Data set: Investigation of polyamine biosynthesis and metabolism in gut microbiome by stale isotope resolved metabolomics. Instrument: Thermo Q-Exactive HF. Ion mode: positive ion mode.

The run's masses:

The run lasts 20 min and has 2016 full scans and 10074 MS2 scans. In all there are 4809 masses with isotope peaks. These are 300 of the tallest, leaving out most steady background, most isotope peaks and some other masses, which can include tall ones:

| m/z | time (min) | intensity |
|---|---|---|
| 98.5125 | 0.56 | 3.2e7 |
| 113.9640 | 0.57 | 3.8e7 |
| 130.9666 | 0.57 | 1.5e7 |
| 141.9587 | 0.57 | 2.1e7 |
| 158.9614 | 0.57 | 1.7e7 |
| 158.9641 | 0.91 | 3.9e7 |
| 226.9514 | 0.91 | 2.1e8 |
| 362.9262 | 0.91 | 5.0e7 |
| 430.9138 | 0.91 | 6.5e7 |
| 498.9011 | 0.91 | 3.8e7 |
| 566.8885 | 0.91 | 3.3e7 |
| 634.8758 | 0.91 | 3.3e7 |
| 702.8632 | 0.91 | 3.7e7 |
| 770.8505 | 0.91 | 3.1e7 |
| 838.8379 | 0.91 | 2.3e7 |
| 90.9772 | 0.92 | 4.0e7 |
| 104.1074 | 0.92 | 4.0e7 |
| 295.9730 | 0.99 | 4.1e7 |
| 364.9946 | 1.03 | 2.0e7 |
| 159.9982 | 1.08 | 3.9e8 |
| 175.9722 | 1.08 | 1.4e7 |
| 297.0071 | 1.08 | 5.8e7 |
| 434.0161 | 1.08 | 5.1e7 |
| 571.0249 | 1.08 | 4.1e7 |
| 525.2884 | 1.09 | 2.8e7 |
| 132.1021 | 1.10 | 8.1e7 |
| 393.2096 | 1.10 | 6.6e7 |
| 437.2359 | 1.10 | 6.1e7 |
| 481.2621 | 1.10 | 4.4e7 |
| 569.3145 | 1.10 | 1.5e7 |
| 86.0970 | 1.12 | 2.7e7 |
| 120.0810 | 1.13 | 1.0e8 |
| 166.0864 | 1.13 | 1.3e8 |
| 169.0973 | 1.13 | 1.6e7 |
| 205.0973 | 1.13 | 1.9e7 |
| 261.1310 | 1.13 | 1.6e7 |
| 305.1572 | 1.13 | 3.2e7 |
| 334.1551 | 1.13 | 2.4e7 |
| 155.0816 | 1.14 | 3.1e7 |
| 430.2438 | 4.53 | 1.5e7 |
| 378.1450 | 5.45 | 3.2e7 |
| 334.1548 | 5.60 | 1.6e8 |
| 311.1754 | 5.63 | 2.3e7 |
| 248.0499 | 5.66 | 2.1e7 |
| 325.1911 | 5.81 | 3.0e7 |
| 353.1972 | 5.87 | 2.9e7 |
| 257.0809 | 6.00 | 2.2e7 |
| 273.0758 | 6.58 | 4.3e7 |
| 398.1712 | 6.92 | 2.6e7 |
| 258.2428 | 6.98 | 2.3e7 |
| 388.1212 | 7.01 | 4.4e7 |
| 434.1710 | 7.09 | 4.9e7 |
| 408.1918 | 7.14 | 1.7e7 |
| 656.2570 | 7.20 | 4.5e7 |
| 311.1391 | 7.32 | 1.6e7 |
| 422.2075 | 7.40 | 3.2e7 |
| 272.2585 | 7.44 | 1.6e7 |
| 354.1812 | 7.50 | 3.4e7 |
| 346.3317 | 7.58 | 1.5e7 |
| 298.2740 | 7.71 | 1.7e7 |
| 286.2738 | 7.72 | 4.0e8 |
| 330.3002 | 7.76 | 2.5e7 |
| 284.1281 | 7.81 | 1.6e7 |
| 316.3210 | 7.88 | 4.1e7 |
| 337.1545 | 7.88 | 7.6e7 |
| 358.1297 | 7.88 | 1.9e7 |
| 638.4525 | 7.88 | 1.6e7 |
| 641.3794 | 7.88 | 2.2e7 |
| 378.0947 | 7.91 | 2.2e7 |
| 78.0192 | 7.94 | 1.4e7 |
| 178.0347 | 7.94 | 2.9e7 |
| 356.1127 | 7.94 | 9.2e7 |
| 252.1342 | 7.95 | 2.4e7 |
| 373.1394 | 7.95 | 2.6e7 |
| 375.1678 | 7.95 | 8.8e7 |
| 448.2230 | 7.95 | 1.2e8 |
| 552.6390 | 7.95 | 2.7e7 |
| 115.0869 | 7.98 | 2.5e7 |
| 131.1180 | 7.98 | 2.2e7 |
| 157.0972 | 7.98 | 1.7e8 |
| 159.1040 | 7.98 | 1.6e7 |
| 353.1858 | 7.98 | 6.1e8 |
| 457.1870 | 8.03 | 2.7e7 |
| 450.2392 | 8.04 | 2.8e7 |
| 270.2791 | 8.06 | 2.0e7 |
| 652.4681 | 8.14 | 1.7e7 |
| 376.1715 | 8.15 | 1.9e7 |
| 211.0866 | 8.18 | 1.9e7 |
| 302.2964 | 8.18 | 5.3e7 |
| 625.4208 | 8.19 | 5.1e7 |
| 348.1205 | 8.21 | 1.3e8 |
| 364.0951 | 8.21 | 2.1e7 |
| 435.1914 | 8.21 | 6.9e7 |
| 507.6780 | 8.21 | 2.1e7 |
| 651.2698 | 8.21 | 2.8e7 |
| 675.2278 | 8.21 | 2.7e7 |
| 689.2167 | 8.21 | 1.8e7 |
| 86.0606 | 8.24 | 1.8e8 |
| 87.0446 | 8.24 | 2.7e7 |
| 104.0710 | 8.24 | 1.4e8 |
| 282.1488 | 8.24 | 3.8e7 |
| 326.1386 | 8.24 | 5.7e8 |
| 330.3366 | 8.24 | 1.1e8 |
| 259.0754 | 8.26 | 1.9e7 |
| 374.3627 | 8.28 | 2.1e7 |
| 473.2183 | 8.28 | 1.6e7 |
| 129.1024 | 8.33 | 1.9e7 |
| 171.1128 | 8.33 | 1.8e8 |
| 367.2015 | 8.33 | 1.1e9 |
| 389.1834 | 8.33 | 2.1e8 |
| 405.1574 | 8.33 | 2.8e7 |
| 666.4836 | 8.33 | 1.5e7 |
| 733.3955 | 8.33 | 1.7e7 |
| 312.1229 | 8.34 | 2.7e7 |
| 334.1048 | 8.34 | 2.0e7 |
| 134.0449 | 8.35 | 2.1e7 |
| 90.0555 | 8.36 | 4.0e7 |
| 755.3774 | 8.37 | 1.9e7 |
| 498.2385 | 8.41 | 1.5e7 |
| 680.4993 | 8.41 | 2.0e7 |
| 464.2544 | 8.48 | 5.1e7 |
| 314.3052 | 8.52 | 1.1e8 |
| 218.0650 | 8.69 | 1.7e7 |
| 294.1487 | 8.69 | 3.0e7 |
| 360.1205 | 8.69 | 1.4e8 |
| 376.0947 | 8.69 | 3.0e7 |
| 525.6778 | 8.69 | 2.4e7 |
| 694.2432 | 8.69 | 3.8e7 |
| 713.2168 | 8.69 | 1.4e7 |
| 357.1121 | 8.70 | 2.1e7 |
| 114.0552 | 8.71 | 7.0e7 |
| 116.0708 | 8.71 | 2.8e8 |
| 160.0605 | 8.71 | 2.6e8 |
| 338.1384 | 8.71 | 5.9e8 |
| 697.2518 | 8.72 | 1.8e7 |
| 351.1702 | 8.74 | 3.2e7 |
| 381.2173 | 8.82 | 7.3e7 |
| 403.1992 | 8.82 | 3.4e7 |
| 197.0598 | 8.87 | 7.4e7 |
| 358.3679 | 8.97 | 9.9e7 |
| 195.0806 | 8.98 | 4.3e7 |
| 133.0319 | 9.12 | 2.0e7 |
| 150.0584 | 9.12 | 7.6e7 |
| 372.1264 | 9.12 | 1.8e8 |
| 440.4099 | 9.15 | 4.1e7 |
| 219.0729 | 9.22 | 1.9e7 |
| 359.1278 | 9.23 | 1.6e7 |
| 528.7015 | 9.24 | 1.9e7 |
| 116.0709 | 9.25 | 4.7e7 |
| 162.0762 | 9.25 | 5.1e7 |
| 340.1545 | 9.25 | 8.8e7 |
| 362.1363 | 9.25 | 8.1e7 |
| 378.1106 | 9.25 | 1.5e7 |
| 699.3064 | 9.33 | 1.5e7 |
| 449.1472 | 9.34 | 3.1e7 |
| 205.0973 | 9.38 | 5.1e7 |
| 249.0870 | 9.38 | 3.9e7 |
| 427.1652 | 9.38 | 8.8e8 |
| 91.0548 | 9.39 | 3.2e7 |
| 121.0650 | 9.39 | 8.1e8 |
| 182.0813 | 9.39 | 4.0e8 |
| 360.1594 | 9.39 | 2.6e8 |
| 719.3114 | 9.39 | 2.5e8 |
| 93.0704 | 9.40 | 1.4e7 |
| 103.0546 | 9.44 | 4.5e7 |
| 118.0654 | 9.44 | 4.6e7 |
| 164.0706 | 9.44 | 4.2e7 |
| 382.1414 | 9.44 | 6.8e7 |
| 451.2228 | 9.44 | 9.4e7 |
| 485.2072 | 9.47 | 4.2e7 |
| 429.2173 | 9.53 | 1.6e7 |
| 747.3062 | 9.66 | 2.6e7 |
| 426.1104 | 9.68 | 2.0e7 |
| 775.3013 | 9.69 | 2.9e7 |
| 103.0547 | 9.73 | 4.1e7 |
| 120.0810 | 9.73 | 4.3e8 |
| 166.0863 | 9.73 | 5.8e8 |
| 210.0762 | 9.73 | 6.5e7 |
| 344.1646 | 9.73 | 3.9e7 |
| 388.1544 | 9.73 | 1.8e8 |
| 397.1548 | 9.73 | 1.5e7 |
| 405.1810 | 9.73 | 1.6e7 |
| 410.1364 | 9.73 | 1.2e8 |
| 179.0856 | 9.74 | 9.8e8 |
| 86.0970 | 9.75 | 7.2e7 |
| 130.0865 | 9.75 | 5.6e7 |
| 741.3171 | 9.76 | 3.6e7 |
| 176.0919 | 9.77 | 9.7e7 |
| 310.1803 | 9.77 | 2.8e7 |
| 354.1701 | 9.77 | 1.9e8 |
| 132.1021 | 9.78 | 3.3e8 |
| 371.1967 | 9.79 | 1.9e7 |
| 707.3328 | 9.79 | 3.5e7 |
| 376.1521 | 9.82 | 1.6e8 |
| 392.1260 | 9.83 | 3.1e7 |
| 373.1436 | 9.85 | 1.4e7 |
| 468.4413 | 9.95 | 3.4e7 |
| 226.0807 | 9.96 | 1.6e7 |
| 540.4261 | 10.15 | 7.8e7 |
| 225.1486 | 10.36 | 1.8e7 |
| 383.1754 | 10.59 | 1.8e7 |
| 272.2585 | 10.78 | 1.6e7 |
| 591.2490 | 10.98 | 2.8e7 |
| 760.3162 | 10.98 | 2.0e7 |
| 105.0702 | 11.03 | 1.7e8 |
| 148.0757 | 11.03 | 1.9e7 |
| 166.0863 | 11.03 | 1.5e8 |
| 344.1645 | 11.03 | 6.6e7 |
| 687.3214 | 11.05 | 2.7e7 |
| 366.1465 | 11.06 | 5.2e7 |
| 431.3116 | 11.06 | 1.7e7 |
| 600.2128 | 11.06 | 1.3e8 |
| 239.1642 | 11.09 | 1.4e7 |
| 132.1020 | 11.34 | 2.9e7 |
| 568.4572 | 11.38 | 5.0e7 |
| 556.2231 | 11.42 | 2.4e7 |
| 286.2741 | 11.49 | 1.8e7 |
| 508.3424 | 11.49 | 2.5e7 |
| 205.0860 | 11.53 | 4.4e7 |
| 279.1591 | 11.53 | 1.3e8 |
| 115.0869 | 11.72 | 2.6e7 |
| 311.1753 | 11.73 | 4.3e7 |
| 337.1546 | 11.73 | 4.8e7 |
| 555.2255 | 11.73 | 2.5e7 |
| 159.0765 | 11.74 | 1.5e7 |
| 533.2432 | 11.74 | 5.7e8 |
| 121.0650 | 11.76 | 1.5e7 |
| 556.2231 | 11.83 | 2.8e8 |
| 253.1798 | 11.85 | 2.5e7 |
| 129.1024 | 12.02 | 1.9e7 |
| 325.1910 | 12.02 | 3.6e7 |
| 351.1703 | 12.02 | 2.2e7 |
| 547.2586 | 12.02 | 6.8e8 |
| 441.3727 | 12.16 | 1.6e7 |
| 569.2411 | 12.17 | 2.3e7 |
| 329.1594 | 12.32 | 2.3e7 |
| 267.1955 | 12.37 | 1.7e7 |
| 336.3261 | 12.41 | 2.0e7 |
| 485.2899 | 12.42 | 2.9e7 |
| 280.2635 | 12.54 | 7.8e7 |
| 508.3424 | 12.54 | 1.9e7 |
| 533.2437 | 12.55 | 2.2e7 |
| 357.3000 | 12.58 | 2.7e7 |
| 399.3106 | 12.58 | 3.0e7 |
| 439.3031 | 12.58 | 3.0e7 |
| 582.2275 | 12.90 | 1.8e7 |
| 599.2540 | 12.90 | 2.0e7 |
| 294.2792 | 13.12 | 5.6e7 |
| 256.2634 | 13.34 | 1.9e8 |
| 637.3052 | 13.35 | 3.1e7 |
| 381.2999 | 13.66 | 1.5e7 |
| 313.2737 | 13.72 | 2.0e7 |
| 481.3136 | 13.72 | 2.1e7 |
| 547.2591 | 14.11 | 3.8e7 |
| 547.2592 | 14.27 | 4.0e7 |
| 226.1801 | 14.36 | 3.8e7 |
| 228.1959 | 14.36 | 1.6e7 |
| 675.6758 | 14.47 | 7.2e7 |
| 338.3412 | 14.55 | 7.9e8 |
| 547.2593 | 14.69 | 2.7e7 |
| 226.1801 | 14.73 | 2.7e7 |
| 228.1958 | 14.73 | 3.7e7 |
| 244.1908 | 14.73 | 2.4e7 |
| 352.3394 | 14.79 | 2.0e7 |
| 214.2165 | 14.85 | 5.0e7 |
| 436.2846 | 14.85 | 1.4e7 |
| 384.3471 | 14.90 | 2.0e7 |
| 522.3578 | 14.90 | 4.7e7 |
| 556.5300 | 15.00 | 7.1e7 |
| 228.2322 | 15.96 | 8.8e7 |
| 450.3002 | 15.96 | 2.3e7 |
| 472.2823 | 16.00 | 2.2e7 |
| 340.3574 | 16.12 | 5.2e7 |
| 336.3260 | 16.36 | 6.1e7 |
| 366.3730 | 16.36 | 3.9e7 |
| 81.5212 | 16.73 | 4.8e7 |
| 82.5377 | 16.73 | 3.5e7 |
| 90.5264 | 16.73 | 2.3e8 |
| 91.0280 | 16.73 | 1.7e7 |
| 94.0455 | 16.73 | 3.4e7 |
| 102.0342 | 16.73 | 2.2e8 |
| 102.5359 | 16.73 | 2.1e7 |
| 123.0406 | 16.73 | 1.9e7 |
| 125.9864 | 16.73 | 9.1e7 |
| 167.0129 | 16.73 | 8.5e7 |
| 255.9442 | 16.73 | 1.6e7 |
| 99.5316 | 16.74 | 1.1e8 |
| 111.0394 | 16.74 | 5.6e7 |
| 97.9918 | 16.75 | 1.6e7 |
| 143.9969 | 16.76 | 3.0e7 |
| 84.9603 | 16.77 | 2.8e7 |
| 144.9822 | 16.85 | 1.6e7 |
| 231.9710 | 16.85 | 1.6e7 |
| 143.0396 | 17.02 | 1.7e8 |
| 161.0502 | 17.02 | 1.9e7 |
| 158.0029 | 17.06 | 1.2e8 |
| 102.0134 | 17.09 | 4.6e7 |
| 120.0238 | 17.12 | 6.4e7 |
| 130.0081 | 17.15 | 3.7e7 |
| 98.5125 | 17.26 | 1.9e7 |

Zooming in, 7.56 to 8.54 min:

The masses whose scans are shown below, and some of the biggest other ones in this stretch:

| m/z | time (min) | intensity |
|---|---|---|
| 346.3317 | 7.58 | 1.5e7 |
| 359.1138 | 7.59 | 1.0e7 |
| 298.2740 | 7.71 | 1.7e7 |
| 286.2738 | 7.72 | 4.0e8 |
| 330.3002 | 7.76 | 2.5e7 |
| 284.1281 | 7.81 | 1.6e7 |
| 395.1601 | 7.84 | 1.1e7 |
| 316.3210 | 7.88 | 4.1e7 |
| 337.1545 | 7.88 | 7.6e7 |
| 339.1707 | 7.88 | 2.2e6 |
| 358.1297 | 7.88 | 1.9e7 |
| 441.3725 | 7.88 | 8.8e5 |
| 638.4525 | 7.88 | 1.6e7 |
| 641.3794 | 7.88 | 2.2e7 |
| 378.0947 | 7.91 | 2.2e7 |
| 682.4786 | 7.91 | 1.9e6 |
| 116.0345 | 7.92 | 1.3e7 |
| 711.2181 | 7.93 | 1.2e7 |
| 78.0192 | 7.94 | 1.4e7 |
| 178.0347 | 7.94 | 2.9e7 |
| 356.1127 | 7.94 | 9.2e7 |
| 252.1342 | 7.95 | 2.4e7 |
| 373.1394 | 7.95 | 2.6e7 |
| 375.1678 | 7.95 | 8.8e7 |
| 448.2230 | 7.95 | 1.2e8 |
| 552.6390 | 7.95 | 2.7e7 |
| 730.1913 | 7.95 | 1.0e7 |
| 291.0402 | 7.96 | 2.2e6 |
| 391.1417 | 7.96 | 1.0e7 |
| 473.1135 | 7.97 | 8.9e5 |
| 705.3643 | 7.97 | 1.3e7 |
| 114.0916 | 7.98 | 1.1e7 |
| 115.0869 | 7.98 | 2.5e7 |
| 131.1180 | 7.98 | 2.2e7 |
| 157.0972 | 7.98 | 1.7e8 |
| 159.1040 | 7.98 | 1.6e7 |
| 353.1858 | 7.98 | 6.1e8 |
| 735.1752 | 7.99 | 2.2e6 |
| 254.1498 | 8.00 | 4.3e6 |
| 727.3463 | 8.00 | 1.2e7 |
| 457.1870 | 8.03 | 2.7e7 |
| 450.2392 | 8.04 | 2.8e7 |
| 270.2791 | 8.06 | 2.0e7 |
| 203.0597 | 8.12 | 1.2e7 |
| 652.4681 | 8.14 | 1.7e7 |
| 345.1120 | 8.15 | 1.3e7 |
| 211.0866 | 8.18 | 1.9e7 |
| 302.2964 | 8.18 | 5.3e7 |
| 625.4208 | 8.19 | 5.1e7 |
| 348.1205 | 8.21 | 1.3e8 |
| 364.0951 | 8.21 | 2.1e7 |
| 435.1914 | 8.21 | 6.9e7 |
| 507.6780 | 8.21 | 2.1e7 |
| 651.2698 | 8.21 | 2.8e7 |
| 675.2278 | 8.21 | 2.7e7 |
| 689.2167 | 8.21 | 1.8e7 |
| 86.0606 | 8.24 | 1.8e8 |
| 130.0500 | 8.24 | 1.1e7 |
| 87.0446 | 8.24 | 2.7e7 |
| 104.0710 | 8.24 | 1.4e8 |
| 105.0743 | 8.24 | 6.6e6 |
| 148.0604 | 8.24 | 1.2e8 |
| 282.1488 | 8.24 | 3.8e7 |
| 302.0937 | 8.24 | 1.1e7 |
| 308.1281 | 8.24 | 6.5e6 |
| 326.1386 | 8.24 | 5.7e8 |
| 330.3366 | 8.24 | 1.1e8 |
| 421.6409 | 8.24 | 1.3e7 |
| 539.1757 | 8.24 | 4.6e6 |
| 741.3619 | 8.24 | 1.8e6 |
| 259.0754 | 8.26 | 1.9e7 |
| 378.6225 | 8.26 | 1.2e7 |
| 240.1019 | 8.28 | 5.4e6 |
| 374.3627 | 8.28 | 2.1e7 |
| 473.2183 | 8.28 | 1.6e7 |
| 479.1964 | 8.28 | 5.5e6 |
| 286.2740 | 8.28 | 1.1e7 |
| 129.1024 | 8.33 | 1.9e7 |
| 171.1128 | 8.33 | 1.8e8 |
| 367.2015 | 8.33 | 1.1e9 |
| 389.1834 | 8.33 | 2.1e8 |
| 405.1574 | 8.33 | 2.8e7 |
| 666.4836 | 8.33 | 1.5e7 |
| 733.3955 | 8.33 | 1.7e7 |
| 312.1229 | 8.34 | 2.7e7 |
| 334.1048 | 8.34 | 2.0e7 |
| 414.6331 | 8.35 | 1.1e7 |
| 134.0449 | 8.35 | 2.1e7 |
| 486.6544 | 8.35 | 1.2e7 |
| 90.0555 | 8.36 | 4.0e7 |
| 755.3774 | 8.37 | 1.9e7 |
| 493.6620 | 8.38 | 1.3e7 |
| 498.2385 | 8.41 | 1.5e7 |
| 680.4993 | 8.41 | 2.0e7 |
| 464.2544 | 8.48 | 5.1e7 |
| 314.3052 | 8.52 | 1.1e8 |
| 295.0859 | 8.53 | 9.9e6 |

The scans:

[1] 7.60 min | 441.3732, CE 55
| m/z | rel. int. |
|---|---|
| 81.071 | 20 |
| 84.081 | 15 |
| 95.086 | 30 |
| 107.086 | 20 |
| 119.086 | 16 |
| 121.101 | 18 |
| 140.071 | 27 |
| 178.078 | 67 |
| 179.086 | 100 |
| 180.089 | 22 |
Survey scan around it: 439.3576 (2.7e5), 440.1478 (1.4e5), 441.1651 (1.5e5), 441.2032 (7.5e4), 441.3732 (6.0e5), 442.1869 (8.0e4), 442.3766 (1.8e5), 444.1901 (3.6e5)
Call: Low-mass fragments fit 140.071 C7H10NO2+, 121.101 C9H13+, 119.086 C9H11+, 107.086 C8H11+, 95.086 C7H11+, 84.081 C5H10N+, 81.071 C6H9+. No confident formula. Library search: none.

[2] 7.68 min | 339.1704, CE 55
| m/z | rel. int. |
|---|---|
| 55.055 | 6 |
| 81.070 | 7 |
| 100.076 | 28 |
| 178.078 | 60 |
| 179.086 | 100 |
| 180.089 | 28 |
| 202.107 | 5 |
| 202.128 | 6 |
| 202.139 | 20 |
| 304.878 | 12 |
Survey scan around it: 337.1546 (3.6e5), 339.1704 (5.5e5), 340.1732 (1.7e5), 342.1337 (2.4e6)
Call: Likely formula C20H22N2O3 ([M+H]+, ion C20H23N2O3+). Likely class: Fluorenes.
Peak assignments:
179.086: C14H11+
178.078: C14H10+•
100.076: C5H10NO+
81.070: C6H9+
55.055: C4H7+

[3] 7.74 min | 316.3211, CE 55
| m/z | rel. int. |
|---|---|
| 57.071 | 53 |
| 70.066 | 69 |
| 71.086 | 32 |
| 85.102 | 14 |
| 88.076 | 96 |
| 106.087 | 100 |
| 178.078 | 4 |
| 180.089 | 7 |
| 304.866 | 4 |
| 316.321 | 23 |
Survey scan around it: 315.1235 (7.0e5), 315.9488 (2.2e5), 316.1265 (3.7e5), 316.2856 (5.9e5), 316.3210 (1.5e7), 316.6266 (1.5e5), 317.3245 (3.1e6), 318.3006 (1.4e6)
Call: Composition C19H42NO2+; not identified further.
Peak assignments:
316.321: precursor
85.102: C6H13+
71.086: C5H11+
57.071: C4H9+

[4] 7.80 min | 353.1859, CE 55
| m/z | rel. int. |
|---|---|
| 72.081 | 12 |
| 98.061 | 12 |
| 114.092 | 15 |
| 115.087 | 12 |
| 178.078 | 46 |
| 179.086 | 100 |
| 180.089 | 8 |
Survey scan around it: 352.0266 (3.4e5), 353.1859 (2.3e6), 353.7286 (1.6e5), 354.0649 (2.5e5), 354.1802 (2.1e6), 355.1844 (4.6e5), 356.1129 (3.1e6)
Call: Likely formula C21H24N2O3 ([M+H]+, ion C21H25N2O3+).
Candidates for C21H24N2O3 [M+H]+, with the chance of each:
0.22 CC(=O)NCCCCNC(=O)OCC1c2ccccc2-c2ccccc21 (in silico)
0.78 something else
Peak assignments:
179.086: C14H11+
178.078: C14H10+•
115.087: C5H11N2O+
114.092: C6H12NO+
98.061: C5H8NO+
72.081: C4H10N+

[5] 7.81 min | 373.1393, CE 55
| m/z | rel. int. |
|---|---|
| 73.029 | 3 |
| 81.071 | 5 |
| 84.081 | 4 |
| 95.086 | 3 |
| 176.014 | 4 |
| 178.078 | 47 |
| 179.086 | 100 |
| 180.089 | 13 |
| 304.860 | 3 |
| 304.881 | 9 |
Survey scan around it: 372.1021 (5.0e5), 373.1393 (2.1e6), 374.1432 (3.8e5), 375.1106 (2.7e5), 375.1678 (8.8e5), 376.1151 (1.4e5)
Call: Likely formula C19H17NO6 ([M+NH4]+, ion C19H21N2O6+). Likely class: Fluorenes.
Candidates for C19H17NO6 [M+NH4]+, with the chance of each:
0.17 O=C(O)CCC(=O)NOC(=O)OCC1c2ccccc2-c2ccccc21
0.06 O=C(O)CCC(=O)ONC(=O)OCC1c2ccccc2-c2ccccc21 (in silico)
0.03 O=C(O)CCC(=O)NOC(=O)OCc1cccc2c1Cc1ccccc1-2
0.74 something else
Peak assignments:
179.086: C14H11+
178.078: C14H10+•
81.071: C6H9+

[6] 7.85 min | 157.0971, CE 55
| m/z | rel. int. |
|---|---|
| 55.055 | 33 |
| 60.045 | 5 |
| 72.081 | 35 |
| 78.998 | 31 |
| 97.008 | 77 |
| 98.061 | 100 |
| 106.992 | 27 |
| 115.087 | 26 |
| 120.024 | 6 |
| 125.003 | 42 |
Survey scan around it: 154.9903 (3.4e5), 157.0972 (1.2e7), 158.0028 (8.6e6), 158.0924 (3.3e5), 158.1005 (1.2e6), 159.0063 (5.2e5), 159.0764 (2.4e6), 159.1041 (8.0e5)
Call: Composition C7H13N2O2+; not identified further.
Peak assignments:
115.087: C5H11N2O+ loss of C2H2O
98.061: C5H8NO+ loss of C2H5NO
72.081: C4H10N+ loss of C3H3NO2
60.045: C2H6NO+ loss of C5H7NO
55.055: C4H7+

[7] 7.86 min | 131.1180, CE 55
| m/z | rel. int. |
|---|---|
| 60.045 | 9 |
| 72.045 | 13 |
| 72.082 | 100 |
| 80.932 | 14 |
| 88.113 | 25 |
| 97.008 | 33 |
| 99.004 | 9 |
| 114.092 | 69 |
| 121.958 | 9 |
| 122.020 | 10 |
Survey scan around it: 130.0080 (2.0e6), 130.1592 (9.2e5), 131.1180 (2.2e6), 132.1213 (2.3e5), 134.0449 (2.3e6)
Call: Likely formula C6H14N2O ([M+H]+, ion C6H15N2O+). Likely class: Carboximidic acids and derivatives.
Candidates for C6H14N2O [M+H]+, with the chance of each:
0.22 N-acetylputrescine, CC(=O)NCCCCN
0.78 something else
Peak assignments:
114.092: C6H12NO+ loss of NH3
88.113: C5H14N+ loss of HNCO
72.082: C4H10N+ loss of C2H5NO
72.045: C3H6NO+ loss of C3H9N
60.045: C2H6NO+ loss of C4H9N

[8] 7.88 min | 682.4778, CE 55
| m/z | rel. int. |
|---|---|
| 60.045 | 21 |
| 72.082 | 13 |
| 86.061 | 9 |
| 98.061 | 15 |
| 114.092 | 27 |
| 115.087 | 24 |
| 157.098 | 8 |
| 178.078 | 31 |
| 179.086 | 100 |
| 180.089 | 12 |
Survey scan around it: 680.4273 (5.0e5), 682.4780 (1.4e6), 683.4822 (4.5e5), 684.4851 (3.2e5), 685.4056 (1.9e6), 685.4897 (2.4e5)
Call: Low-mass fragments fit 157.098 C7H13N2O2+, 115.087 C5H11N2O+, 114.092 C6H12NO+, 98.061 C5H8NO+, 86.061 C4H8NO+, 72.082 C4H10N+. No confident formula. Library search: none.

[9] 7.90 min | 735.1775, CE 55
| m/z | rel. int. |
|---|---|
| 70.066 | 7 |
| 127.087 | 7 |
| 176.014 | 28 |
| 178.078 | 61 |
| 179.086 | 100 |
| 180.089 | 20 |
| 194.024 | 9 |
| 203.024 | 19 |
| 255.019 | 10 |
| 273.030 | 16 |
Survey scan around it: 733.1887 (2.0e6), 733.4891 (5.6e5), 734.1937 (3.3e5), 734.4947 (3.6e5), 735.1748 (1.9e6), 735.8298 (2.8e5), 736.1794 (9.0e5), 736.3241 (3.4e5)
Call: Low-mass fragments fit 127.087 C6H11N2O+, 70.066 C4H8N+. No confident formula. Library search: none.

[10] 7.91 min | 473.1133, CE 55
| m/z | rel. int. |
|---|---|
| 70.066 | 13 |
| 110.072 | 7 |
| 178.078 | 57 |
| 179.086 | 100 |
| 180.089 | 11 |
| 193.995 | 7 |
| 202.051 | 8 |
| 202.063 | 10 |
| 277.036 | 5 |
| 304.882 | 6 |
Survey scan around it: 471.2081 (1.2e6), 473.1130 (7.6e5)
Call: Low-mass fragments fit 110.072 C5H8N3+, 70.066 C4H8N+. No confident formula. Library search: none.

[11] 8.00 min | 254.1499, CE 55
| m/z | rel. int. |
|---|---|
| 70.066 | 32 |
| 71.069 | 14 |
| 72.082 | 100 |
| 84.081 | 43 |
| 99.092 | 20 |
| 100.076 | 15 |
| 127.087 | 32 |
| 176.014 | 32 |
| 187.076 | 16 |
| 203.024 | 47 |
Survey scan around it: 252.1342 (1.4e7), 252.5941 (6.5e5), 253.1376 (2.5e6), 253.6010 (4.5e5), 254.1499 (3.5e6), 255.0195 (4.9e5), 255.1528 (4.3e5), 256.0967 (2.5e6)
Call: Tentative composition C12H20N3O3+. The call may need more than this one scan.
Peak assignments:
127.087: C6H11N2O+
100.076: C5H10NO+
99.092: C5H11N2+
84.081: C5H10N+
72.082: C4H10N+
70.066: C4H8N+

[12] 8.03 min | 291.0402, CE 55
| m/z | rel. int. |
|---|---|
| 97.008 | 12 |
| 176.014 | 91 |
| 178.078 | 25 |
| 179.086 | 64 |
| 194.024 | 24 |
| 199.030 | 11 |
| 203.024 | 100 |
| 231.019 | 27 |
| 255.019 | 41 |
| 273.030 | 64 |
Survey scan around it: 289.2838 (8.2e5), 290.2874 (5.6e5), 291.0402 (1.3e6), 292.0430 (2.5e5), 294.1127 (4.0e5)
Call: Mass differences fit H2O to 273.030, 2 H2O to 255.019, C2H4O2 to 231.019. No confident formula. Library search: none.

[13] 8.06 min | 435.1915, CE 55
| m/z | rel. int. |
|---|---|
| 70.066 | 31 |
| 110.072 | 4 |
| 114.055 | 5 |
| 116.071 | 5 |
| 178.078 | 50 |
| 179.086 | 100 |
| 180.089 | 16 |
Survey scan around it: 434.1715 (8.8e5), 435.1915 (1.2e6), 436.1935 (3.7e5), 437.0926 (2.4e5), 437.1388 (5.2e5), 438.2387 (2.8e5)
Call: Composition C25H27N2O5+; not identified further. Likely class: Fluorenes.
Peak assignments:
179.086: C14H11+
178.078: C14H10+•
116.071: C5H10NO2+
114.055: C5H8NO2+
70.066: C4H8N+

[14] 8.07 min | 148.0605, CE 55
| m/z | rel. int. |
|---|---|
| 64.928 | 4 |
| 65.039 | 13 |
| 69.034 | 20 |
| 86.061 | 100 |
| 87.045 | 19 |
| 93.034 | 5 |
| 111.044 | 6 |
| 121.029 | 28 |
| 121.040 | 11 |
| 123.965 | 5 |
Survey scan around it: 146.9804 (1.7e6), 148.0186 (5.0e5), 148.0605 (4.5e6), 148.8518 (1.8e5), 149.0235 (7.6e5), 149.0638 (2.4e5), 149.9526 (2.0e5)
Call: Likely formula C5H9NO4 ([M+H]+, ion C5H10NO4+).
Peak assignments:
87.045: C4H7O2+ loss of CH3NO2
86.061: C4H8NO+ loss of CH2O3
69.034: C4H5O+ loss of CH5NO3

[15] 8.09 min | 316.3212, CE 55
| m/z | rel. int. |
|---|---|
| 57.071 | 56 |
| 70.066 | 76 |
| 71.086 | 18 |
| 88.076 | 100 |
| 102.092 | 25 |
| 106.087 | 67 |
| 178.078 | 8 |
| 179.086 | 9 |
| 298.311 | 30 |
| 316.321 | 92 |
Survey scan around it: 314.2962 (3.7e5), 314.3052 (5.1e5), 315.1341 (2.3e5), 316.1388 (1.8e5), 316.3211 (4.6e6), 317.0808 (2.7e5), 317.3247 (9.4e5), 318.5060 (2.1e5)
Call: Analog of Lauryldiethanolamine (CCCCCCCCCCCCN(CCO)CCO); mass difference +42.0470, +C3H6. Likely C19H41NO2, observed as [M+H]+. Reads as C3H6 more (longer chain).
Peak assignments:
316.321: precursor
106.087: C4H12NO2+
102.092: C5H12NO+
88.076: C4H10NO+
71.086: C5H11+
70.066: C4H8N+
57.071: C4H9+

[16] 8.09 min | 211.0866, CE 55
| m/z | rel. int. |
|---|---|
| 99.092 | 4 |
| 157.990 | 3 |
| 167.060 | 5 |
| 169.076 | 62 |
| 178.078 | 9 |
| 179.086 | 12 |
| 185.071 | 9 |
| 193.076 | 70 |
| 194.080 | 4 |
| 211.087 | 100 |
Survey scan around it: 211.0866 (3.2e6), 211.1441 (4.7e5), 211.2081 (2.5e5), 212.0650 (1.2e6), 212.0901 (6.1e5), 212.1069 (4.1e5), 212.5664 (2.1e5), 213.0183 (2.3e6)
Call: 1-acetyl beta carboline, CC(=O)c1nccc2c1[nH]c1ccccc12; C13H10N2O, [M+H]+. No standard was run. Likely class: Harmala alkaloids.
Candidates for C13H10N2O [M+H]+, with the chance of each:
0.90 1-acetyl beta carboline, CC(=O)c1nccc2c1[nH]c1ccccc12
0.10 something else
Peak assignments:
211.087: precursor
193.076: C13H9N2+ loss of H2O
185.071: C11H9N2O+ loss of C2H2
169.076: C11H9N2+ loss of C2H2O
167.060: C11H7N2+ loss of C2H4O

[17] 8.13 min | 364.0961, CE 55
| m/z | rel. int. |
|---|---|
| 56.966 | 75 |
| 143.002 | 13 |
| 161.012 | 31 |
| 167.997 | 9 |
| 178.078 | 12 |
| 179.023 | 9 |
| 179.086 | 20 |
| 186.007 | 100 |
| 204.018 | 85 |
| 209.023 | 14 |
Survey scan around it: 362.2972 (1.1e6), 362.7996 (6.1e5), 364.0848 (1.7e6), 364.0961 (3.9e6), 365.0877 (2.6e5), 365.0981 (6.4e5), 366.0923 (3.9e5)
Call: Probably not a sample metabolite as such: calcium adduct ion, CaC18H21O4Na+.

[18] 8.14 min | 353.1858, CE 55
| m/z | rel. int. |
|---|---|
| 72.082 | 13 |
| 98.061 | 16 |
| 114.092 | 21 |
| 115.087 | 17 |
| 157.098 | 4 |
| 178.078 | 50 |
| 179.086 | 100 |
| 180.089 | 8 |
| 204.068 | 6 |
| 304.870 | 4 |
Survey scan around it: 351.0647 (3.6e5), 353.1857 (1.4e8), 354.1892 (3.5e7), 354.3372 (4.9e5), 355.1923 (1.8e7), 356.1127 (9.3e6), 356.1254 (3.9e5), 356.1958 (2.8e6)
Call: Likely formula C21H24N2O3 ([M+H]+, ion C21H25N2O3+). Likely class: Fluorenes.
Candidates for C21H24N2O3 [M+H]+, with the chance of each:
0.22 CC(=O)NCCCCNC(=O)OCC1c2ccccc2-c2ccccc21 (in silico)
0.78 something else
Peak assignments:
179.086: C14H11+
178.078: C14H10+•
115.087: C5H11N2O+
114.092: C6H12NO+
98.061: C5H8NO+
72.082: C4H10N+

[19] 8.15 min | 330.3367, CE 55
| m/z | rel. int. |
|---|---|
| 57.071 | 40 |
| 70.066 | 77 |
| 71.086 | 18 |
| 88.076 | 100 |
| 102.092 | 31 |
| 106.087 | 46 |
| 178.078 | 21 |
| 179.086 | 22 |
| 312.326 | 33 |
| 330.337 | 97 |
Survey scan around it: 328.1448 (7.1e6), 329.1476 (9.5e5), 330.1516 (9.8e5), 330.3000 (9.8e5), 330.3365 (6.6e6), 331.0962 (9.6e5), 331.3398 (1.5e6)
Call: Level 3: related to the [M+H]+ ion of Lauryldiethanolamine, CCCCCCCCCCCCN(CCO)CCO, with +C4H8 (+56.0626 Da). So [M+H]+ of C20H43NO2. Most simply C4H8 more (longer chain), position undetermined. The scaffold is a hypothesis.
Peak assignments:
330.337: precursor
106.087: C4H12NO2+
102.092: C5H12NO+
88.076: C4H10NO+
71.086: C5H11+
70.066: C4H8N+
57.071: C4H9+

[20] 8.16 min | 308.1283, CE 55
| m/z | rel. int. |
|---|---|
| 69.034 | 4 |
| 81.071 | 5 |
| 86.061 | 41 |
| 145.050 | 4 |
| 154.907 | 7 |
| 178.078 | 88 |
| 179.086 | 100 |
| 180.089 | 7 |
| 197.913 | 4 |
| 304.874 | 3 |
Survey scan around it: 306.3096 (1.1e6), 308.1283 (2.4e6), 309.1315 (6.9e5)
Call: Likely formula C19H17NO3 ([M+H]+, ion C19H18NO3+).
Candidates for C19H17NO3 [M+H]+, with the chance of each:
0.12 9H-fluoren-9-ylmethyl 2-oxopyrrolidine-1-carboxylate, O=C1CCCN1C(=O)OCC1c2ccccc2-c2ccccc21
0.88 something else
Peak assignments:
179.086: C14H11+
178.078: C14H10+•
86.061: C4H8NO+
81.071: C6H9+

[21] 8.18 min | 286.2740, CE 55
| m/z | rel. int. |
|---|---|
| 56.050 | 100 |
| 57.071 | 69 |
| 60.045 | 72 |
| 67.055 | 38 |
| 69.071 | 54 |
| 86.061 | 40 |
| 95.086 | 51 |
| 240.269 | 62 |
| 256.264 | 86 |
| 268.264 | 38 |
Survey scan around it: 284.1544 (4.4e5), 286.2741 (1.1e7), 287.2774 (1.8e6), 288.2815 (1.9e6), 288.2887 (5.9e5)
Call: Composition C17H36NO2+; not identified further. Likely class: Organooxygen compounds.
Peak assignments:
256.264: C16H34NO+ loss of CH2O
240.269: C16H34N+ loss of CH2O2
95.086: C7H11+
86.061: C4H8NO+
69.071: C5H9+
67.055: C5H7+
60.045: C2H6NO+
57.071: C4H9+
56.050: C3H6N+

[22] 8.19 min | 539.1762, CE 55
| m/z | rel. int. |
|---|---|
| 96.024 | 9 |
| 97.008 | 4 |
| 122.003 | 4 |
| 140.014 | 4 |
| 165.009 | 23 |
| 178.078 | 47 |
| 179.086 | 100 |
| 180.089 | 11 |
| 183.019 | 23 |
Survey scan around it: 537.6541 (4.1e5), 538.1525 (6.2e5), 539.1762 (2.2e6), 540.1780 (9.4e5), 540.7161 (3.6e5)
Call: No confident formula. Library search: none.

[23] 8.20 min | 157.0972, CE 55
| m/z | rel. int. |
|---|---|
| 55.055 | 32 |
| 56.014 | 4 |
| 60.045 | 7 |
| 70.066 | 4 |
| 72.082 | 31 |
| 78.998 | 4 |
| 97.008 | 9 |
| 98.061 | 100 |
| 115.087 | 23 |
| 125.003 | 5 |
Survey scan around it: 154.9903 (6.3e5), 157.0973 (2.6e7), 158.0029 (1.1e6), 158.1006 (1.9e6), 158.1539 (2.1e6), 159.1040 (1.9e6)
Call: Composition C7H13N2O2+; not identified further.
Peak assignments:
115.087: C5H11N2O+ loss of C2H2O
98.061: C5H8NO+ loss of C2H5NO
72.082: C4H10N+ loss of C3H3NO2
70.066: C4H8N+ loss of C3H5NO2
60.045: C2H6NO+ loss of C5H7NO
56.014: C2H2NO+
55.055: C4H7+

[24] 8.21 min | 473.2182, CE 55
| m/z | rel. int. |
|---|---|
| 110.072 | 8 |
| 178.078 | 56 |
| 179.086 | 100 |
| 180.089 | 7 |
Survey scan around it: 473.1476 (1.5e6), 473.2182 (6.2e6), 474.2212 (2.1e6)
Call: Low-mass fragments fit 110.072 C5H8N3+. Tentative formulas, best first: C19H33N6O6S+ 0.08. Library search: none.

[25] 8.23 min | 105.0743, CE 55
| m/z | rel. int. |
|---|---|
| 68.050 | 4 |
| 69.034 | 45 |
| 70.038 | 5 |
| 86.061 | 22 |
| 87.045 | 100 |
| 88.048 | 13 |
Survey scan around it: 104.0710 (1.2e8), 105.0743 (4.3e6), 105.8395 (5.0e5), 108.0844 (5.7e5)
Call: Tentatively gamma-Aminobutyric acid, NCCCC(=O)O (C4H9NO2, [M+H]+). The selected precursor is its M+1 isotope peak.

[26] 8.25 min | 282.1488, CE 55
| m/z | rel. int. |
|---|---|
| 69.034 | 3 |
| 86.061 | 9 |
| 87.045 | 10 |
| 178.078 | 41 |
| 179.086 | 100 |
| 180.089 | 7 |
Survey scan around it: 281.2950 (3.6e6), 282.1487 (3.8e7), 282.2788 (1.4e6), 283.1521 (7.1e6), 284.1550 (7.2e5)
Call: Likely formula C18H16O2 ([M+NH4]+, ion C18H20NO2+).
Candidates, with the chance of each:
0.21 9H-fluoren-9-ylmethyl 2-methylprop-2-enoate, C=C(C)C(=O)OCC1c2ccccc2-c2ccccc21 as [M+NH4]+
0.07 9H-fluoren-1-ylmethyl 2-methylprop-2-enoate, C=C(C)C(=O)OCc1cccc2c1Cc1ccccc1-2 as [M+NH4]+
0.06 C=C(C)C(=O)OC1Cc2ccccc2-c2ccccc21 as [M+NH4]+ (in silico)
0.05 9H-fluoren-9-ylmethyl 4-aminobutanoate, NCCCC(=O)OCC1c2ccccc2-c2ccccc21 as [M+H]+
0.04 (9-methylfluoren-9-yl) 2-methylprop-2-enoate, C=C(C)C(=O)OC1(C)c2ccccc2-c2ccccc21 as [M+NH4]+
0.57 something else
Peak assignments:
179.086: C14H11+
178.078: C14H10+•
87.045: C4H7O2+

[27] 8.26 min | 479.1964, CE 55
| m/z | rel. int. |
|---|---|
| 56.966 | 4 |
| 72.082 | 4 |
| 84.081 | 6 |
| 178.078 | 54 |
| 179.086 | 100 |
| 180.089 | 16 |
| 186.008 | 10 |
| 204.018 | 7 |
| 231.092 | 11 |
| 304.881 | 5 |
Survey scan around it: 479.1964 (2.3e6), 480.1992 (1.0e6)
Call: Tentative composition C30H27N2O4+.
Peak assignments:
231.092: C16H11N2+
179.086: C14H11+
178.078: C14H10+•
84.081: C5H10N+
72.082: C4H10N+

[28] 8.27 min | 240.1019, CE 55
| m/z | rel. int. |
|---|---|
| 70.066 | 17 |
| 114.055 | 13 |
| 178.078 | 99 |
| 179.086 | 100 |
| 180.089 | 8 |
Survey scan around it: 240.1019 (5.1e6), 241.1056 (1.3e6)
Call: Likely formula C15H13NO2 ([M+H]+, ion C15H14NO2+).
Candidates for C15H13NO2 [M+H]+, with the chance of each:
0.47 9-Fluorenylmethyl carbamate, NC(=O)OCC1c2ccccc2-c2ccccc21
0.53 something else
Peak assignments:
179.086: C14H11+ loss of CH3NO2
178.078: C14H10+•
114.055: C5H8NO2+
70.066: C4H8N+

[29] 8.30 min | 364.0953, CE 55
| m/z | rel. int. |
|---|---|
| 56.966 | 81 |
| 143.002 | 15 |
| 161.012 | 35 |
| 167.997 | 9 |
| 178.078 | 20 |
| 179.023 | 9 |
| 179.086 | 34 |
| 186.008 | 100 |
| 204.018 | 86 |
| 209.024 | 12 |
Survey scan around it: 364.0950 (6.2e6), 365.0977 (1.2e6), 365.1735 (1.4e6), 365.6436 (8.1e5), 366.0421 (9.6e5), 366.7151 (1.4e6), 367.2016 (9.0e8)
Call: Probably not a sample metabolite as such: calcium adduct ion, CaC18H21O4Na+.

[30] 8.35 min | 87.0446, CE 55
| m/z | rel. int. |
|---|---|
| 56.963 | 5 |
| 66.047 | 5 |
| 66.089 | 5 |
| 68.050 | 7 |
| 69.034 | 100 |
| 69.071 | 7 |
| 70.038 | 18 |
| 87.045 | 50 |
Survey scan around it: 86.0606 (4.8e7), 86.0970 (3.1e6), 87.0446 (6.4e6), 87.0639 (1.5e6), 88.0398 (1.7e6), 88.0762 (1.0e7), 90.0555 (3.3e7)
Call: This mass peaks at the same time as that of scan 14, whose fragments include this mass, so it may be a piece broken off in the ion source. From this scan alone: Tentative composition C4H7O2+.
Peak assignments:
87.045: precursor
69.034: C4H5O+ loss of H2O

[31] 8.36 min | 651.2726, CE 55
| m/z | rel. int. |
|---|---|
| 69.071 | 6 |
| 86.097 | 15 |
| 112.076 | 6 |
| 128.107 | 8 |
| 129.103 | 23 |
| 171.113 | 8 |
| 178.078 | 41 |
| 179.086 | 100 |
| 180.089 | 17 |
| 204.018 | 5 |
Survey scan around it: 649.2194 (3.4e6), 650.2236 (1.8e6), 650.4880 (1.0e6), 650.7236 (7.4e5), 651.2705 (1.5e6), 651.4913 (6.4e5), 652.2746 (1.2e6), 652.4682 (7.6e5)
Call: Low-mass fragments fit 129.103 C6H13N2O+, 128.107 C7H14NO+, 112.076 C6H10NO+, 86.097 C5H12N+, 69.071 C5H9+. Possible markers: 86.097 (leucine or isoleucine immonium). No confident formula. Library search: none. The spectrum may be mixed.

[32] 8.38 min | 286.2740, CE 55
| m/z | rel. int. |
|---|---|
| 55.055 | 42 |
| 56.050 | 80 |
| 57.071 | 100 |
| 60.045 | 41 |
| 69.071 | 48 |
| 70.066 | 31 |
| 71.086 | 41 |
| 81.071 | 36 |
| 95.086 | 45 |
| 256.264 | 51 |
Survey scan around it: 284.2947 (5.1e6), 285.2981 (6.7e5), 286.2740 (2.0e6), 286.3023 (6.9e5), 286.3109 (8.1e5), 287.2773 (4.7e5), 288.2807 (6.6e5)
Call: Composition C17H36NO2+; not identified further. Likely class: Organooxygen compounds.
Peak assignments:
95.086: C7H11+
81.071: C6H9+
71.086: C5H11+
70.066: C4H8N+
69.071: C5H9+
60.045: C2H6NO+
57.071: C4H9+
56.050: C3H6N+
55.055: C4H7+

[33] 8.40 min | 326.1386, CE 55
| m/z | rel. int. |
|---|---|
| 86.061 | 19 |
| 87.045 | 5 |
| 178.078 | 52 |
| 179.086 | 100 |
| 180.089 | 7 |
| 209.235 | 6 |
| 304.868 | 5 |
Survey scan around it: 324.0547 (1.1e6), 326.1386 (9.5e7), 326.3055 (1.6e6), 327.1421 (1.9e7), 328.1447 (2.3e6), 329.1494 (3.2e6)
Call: Likely formula C19H19NO4 ([M+H]+, ion C19H20NO4+). Likely class: Fluorenes.
Candidates for C19H19NO4 [M+H]+, with the chance of each:
0.09 Fmoc-GABA-OH, O=C(O)CCCNC(=O)OCC1c2ccccc2-c2ccccc21
0.06 CC(CNC(=O)OCC1c2ccccc2-c2ccccc21)C(=O)O
0.85 something else
Peak assignments:
179.086: C14H11+
178.078: C14H10+•
87.045: C4H7O2+
86.061: C4H8NO+

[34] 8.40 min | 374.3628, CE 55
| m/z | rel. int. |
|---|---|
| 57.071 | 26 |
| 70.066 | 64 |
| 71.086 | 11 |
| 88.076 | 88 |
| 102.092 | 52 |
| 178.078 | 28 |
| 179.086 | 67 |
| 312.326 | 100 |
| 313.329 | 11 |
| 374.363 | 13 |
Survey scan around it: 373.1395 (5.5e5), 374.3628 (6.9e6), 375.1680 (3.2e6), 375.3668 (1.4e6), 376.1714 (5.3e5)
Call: Composition C22H48NO3+; not identified further.
Peak assignments:
374.363: precursor
102.092: C5H12NO+
88.076: C4H10NO+
71.086: C5H11+
70.066: C4H8N+
57.071: C4H9+

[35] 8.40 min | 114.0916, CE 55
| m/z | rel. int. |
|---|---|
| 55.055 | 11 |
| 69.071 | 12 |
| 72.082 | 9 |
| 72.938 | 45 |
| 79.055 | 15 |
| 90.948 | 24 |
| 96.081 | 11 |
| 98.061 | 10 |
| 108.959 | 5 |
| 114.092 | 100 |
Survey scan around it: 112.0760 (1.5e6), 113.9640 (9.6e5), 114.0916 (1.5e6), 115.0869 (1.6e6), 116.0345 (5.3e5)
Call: This mass peaks at the same time as that of scan 4, which has this ion among its fragments, so it may be a piece formed before the scan. Going by this scan only: Likely formula C6H11NO ([M+H]+, ion C6H12NO+).

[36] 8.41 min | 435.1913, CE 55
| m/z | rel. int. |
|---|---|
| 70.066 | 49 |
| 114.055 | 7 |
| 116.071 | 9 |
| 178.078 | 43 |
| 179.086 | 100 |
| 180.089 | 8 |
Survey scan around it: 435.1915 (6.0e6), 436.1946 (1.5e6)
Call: Composition C25H27N2O5+; not identified further. Likely class: Fluorenes.
Peak assignments:
179.086: C14H11+
178.078: C14H10+•
116.071: C5H10NO2+
114.055: C5H8NO2+
70.066: C4H8N+

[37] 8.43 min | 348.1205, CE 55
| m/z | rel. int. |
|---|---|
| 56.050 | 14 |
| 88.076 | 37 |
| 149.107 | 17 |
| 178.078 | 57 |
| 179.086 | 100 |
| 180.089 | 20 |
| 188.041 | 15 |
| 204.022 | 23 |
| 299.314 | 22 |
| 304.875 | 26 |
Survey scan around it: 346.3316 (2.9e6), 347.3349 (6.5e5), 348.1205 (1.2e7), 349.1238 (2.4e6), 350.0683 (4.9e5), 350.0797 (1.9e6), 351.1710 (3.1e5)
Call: Appears at about the same time as scan 33, and together they fit one molecule, C19H19NO4, as [M+H]+ there and [M+Na]+ here. The ion is then C19H19NNaO4+.
Peak assignments:
179.086: C14H11+
178.078: C14H10+•
88.076: C4H10NO+
56.050: C3H6N+

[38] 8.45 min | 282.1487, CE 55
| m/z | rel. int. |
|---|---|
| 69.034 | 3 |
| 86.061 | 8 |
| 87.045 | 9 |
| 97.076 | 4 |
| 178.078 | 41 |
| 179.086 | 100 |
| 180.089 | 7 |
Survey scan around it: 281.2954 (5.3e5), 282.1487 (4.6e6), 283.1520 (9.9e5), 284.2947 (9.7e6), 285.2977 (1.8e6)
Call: Likely formula C18H16O2 ([M+NH4]+, ion C18H20NO2+).
Candidates, with the chance of each:
0.21 9H-fluoren-9-ylmethyl 2-methylprop-2-enoate, C=C(C)C(=O)OCC1c2ccccc2-c2ccccc21 as [M+NH4]+
0.07 9H-fluoren-1-ylmethyl 2-methylprop-2-enoate, C=C(C)C(=O)OCc1cccc2c1Cc1ccccc1-2 as [M+NH4]+
0.06 C=C(C)C(=O)OC1Cc2ccccc2-c2ccccc21 as [M+NH4]+ (in silico)
0.05 9H-fluoren-9-ylmethyl 4-aminobutanoate, NCCCC(=O)OCC1c2ccccc2-c2ccccc21 as [M+H]+
0.04 (9-methylfluoren-9-yl) 2-methylprop-2-enoate, C=C(C)C(=O)OC1(C)c2ccccc2-c2ccccc21 as [M+NH4]+
0.57 something else
Peak assignments:
179.086: C14H11+
178.078: C14H10+•
87.045: C4H7O2+

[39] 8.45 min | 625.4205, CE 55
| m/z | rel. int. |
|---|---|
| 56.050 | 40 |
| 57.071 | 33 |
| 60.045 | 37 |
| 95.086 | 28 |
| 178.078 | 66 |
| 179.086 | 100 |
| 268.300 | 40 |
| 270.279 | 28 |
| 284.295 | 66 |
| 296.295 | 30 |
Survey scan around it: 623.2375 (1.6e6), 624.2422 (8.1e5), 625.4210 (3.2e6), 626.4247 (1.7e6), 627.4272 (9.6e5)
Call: Low-mass fragments fit 95.086 C7H11+. No confident formula. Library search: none.

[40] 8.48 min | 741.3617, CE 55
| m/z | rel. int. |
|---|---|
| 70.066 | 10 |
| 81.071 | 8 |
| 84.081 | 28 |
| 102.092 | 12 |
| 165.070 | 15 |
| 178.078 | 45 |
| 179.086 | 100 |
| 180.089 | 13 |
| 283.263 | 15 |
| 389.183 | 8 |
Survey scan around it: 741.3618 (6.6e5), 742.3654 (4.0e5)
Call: Low-mass fragments fit 102.092 C5H12NO+, 84.081 C5H10N+, 81.071 C6H9+, 70.066 C4H8N+. Possible markers: 84.081 (lysine or pipecolate immonium). No confident formula. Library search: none.

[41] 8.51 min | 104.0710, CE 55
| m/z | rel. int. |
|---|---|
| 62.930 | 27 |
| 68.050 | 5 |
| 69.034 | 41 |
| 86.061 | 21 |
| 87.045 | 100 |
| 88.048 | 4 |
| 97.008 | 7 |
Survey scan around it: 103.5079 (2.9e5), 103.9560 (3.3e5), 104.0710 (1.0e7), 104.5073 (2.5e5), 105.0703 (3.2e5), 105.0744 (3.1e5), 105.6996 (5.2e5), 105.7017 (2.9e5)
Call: gamma-Aminobutyric acid, C4H9NO2, [M+H]+, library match (level 2). SMILES NCCCC(=O)O The isomer 3-aminoisobutanoic acid (CC(CN)C(=O)O) fits about as well. Class: Carboxylic acids and derivatives.
Peak assignments:
87.045: C4H7O2+ loss of NH3
86.061: C4H8NO+ loss of H2O
69.034: C4H5O+ loss of H2O + NH3
68.050: C4H6N+ loss of 2 H2O

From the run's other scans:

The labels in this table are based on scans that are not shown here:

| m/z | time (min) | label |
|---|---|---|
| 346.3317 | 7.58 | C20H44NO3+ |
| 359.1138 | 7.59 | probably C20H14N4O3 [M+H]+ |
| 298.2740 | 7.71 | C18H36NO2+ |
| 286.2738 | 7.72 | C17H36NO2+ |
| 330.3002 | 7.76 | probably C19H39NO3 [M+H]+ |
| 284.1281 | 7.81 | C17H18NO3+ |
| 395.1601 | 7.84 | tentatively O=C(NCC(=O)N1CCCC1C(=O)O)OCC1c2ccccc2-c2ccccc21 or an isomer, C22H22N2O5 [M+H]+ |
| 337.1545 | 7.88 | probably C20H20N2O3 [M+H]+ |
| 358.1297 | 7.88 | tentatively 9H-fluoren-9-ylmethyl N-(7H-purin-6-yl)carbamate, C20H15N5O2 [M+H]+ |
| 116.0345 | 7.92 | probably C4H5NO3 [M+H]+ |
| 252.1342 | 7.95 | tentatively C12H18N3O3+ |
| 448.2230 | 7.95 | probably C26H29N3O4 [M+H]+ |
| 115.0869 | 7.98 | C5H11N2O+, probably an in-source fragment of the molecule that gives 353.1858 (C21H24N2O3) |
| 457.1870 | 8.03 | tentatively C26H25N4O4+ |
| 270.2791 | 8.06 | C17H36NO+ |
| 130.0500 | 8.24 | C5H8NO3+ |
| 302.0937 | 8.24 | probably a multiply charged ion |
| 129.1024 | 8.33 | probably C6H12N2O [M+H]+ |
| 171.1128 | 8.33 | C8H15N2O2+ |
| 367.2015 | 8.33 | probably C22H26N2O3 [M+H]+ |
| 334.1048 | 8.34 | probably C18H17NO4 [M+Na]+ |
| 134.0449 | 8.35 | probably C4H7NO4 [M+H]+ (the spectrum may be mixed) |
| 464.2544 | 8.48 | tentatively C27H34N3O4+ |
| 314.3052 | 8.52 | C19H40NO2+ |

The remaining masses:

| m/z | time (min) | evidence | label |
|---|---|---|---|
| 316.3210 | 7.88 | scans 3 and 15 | probably C19H41NO2 [M+H]+ |
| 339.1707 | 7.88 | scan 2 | probably C20H22N2O3 [M+H]+ |
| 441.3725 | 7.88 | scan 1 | unknown |
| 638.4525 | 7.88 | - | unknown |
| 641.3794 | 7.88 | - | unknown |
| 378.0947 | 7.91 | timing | probably [M+Na]+ of the molecule that gives 373.1394 (C19H17NO6) |
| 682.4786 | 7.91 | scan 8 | unknown |
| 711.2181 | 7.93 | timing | probably [2M+H]+ of the molecule that gives 373.1394 (C19H17NO6) |
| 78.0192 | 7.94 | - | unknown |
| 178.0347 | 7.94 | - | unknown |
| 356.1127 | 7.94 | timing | probably [M+H]+ of the molecule that gives 373.1394 (C19H17NO6) |
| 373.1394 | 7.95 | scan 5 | probably C19H17NO6 [M+NH4]+ |
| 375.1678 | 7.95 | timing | probably [M+Na]+ of the molecule that gives 353.1858 (C21H24N2O3) |
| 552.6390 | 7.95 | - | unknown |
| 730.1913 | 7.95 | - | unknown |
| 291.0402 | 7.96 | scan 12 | unknown |
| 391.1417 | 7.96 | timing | probably [M+K]+ of the molecule that gives 353.1858 (C21H24N2O3) |
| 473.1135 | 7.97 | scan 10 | unknown |
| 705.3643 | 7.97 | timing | probably [2M+H]+ of the molecule that gives 353.1858 (C21H24N2O3) |
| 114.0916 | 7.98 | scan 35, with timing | C6H12NO+, probably an in-source fragment of the molecule that gives 353.1858 (C21H24N2O3) |
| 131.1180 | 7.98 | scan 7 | probably C6H14N2O [M+H]+ |
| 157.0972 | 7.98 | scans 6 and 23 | C7H13N2O2+ |
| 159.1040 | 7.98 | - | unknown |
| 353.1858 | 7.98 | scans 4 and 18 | probably C21H24N2O3 [M+H]+ |
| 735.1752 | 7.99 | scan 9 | unknown |
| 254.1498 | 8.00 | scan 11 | tentatively C12H20N3O3+ |
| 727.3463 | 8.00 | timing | probably [2M+Na]+ of the molecule that gives 353.1858 (C21H24N2O3) |
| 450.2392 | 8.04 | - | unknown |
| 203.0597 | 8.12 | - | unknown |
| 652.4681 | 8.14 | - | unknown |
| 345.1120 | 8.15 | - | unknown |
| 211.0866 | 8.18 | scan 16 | 1-acetyl beta carboline, C13H10N2O [M+H]+ |
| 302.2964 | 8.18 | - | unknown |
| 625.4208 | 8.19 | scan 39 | unknown |
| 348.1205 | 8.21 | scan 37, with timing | probably [M+Na]+ of the molecule that gives 326.1386 (C19H19NO4) |
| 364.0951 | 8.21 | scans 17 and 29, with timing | probably [M+K]+ of the molecule that gives 326.1386 (C19H19NO4) |
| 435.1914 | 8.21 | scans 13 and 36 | C25H27N2O5+ |
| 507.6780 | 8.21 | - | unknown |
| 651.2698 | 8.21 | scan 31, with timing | probably [2M+H]+ of the molecule that gives 326.1386 (C19H19NO4) |
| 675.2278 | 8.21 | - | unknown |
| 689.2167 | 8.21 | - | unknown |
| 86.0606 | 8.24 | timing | probably [M+H-H2O]+ of the molecule that gives 104.0710 (putatively gamma-Aminobutyric acid or an isomer) |
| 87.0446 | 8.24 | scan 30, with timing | probably [M+H-NH3]+ of the molecule that gives 104.0710 (putatively gamma-Aminobutyric acid or an isomer) |
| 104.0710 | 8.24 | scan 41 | putatively gamma-Aminobutyric acid or an isomer, C4H9NO2 [M+H]+ |
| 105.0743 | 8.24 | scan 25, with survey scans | probably an isotope peak of 104.0710 |
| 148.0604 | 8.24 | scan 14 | probably C5H9NO4 [M+H]+ |
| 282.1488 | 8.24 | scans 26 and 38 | probably C18H16O2 [M+NH4]+ |
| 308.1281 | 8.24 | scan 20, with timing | probably [M+H-H2O]+ of the molecule that gives 326.1386 (C19H19NO4) |
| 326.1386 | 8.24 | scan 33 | probably C19H19NO4 [M+H]+ |
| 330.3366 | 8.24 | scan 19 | probably C20H43NO2 [M+H]+ |
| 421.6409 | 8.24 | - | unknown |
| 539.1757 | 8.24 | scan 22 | unknown |
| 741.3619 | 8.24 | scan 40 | unknown |
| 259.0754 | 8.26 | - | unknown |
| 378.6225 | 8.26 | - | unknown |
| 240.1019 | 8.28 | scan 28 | probably C15H13NO2 [M+H]+ |
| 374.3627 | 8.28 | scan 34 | C22H48NO3+ |
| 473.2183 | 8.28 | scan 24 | unknown |
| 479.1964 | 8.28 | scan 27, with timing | probably [2M+H]+ of the molecule that gives 240.1019 (C15H13NO2) |
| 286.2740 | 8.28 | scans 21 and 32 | C17H36NO2+ |
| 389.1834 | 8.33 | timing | probably [M+Na]+ of the molecule that gives 367.2015 (C22H26N2O3) |
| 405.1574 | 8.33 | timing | probably [M+K]+ of the molecule that gives 367.2015 (C22H26N2O3) |
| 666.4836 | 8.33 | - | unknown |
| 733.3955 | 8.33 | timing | probably [2M+H]+ of the molecule that gives 367.2015 (C22H26N2O3) |
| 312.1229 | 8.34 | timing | probably [M+H]+ of the molecule that gives 334.1048 (C18H17NO4) |
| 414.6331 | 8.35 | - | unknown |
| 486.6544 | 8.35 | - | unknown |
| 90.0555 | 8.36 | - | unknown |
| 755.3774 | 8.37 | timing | probably [2M+Na]+ of the molecule that gives 367.2015 (C22H26N2O3) |
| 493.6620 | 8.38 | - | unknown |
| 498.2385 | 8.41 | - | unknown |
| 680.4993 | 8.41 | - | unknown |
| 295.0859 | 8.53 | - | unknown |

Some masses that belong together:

- At 7.95 min, 4 masses probably come from one molecule, C19H17NO6: 373.1394 [M+NH4]+, 356.1127 [M+H]+, 378.0947 [M+Na]+ and 711.2181 [2M+H]+.
- At 7.98 min, 7 masses probably come from one molecule, C21H24N2O3: 353.1858 [M+H]+, 375.1678 [M+Na]+, 391.1417 [M+K]+, 705.3643 [2M+H]+, 727.3463 [2M+Na]+, 114.0916 fragment and 115.0869 fragment.
- At 8.24 min, 3 masses probably come from one molecule, putatively gamma-Aminobutyric acid or an isomer (C4H9NO2): 104.0710 [M+H]+, 86.0606 [M+H-H2O]+ and 87.0446 [M+H-NH3]+.
- At 8.24 min, 5 masses probably come from one molecule, C19H19NO4: 326.1386 [M+H]+, 348.1205 [M+Na]+, 364.0951 [M+K]+, 308.1281 [M+H-H2O]+ and 651.2698 [2M+H]+.
- At 8.28 min, 2 masses probably come from one molecule, C15H13NO2: 240.1019 [M+H]+ and 479.1964 [2M+H]+.
- At 8.33 min, 5 masses probably come from one molecule, C22H26N2O3: 367.2015 [M+H]+, 389.1834 [M+Na]+, 405.1574 [M+K]+, 733.3955 [2M+H]+ and 755.3774 [2M+Na]+.
- At 8.34 min, 2 masses probably come from one molecule, C18H17NO4: 334.1048 [M+Na]+ and 312.1229 [M+H]+.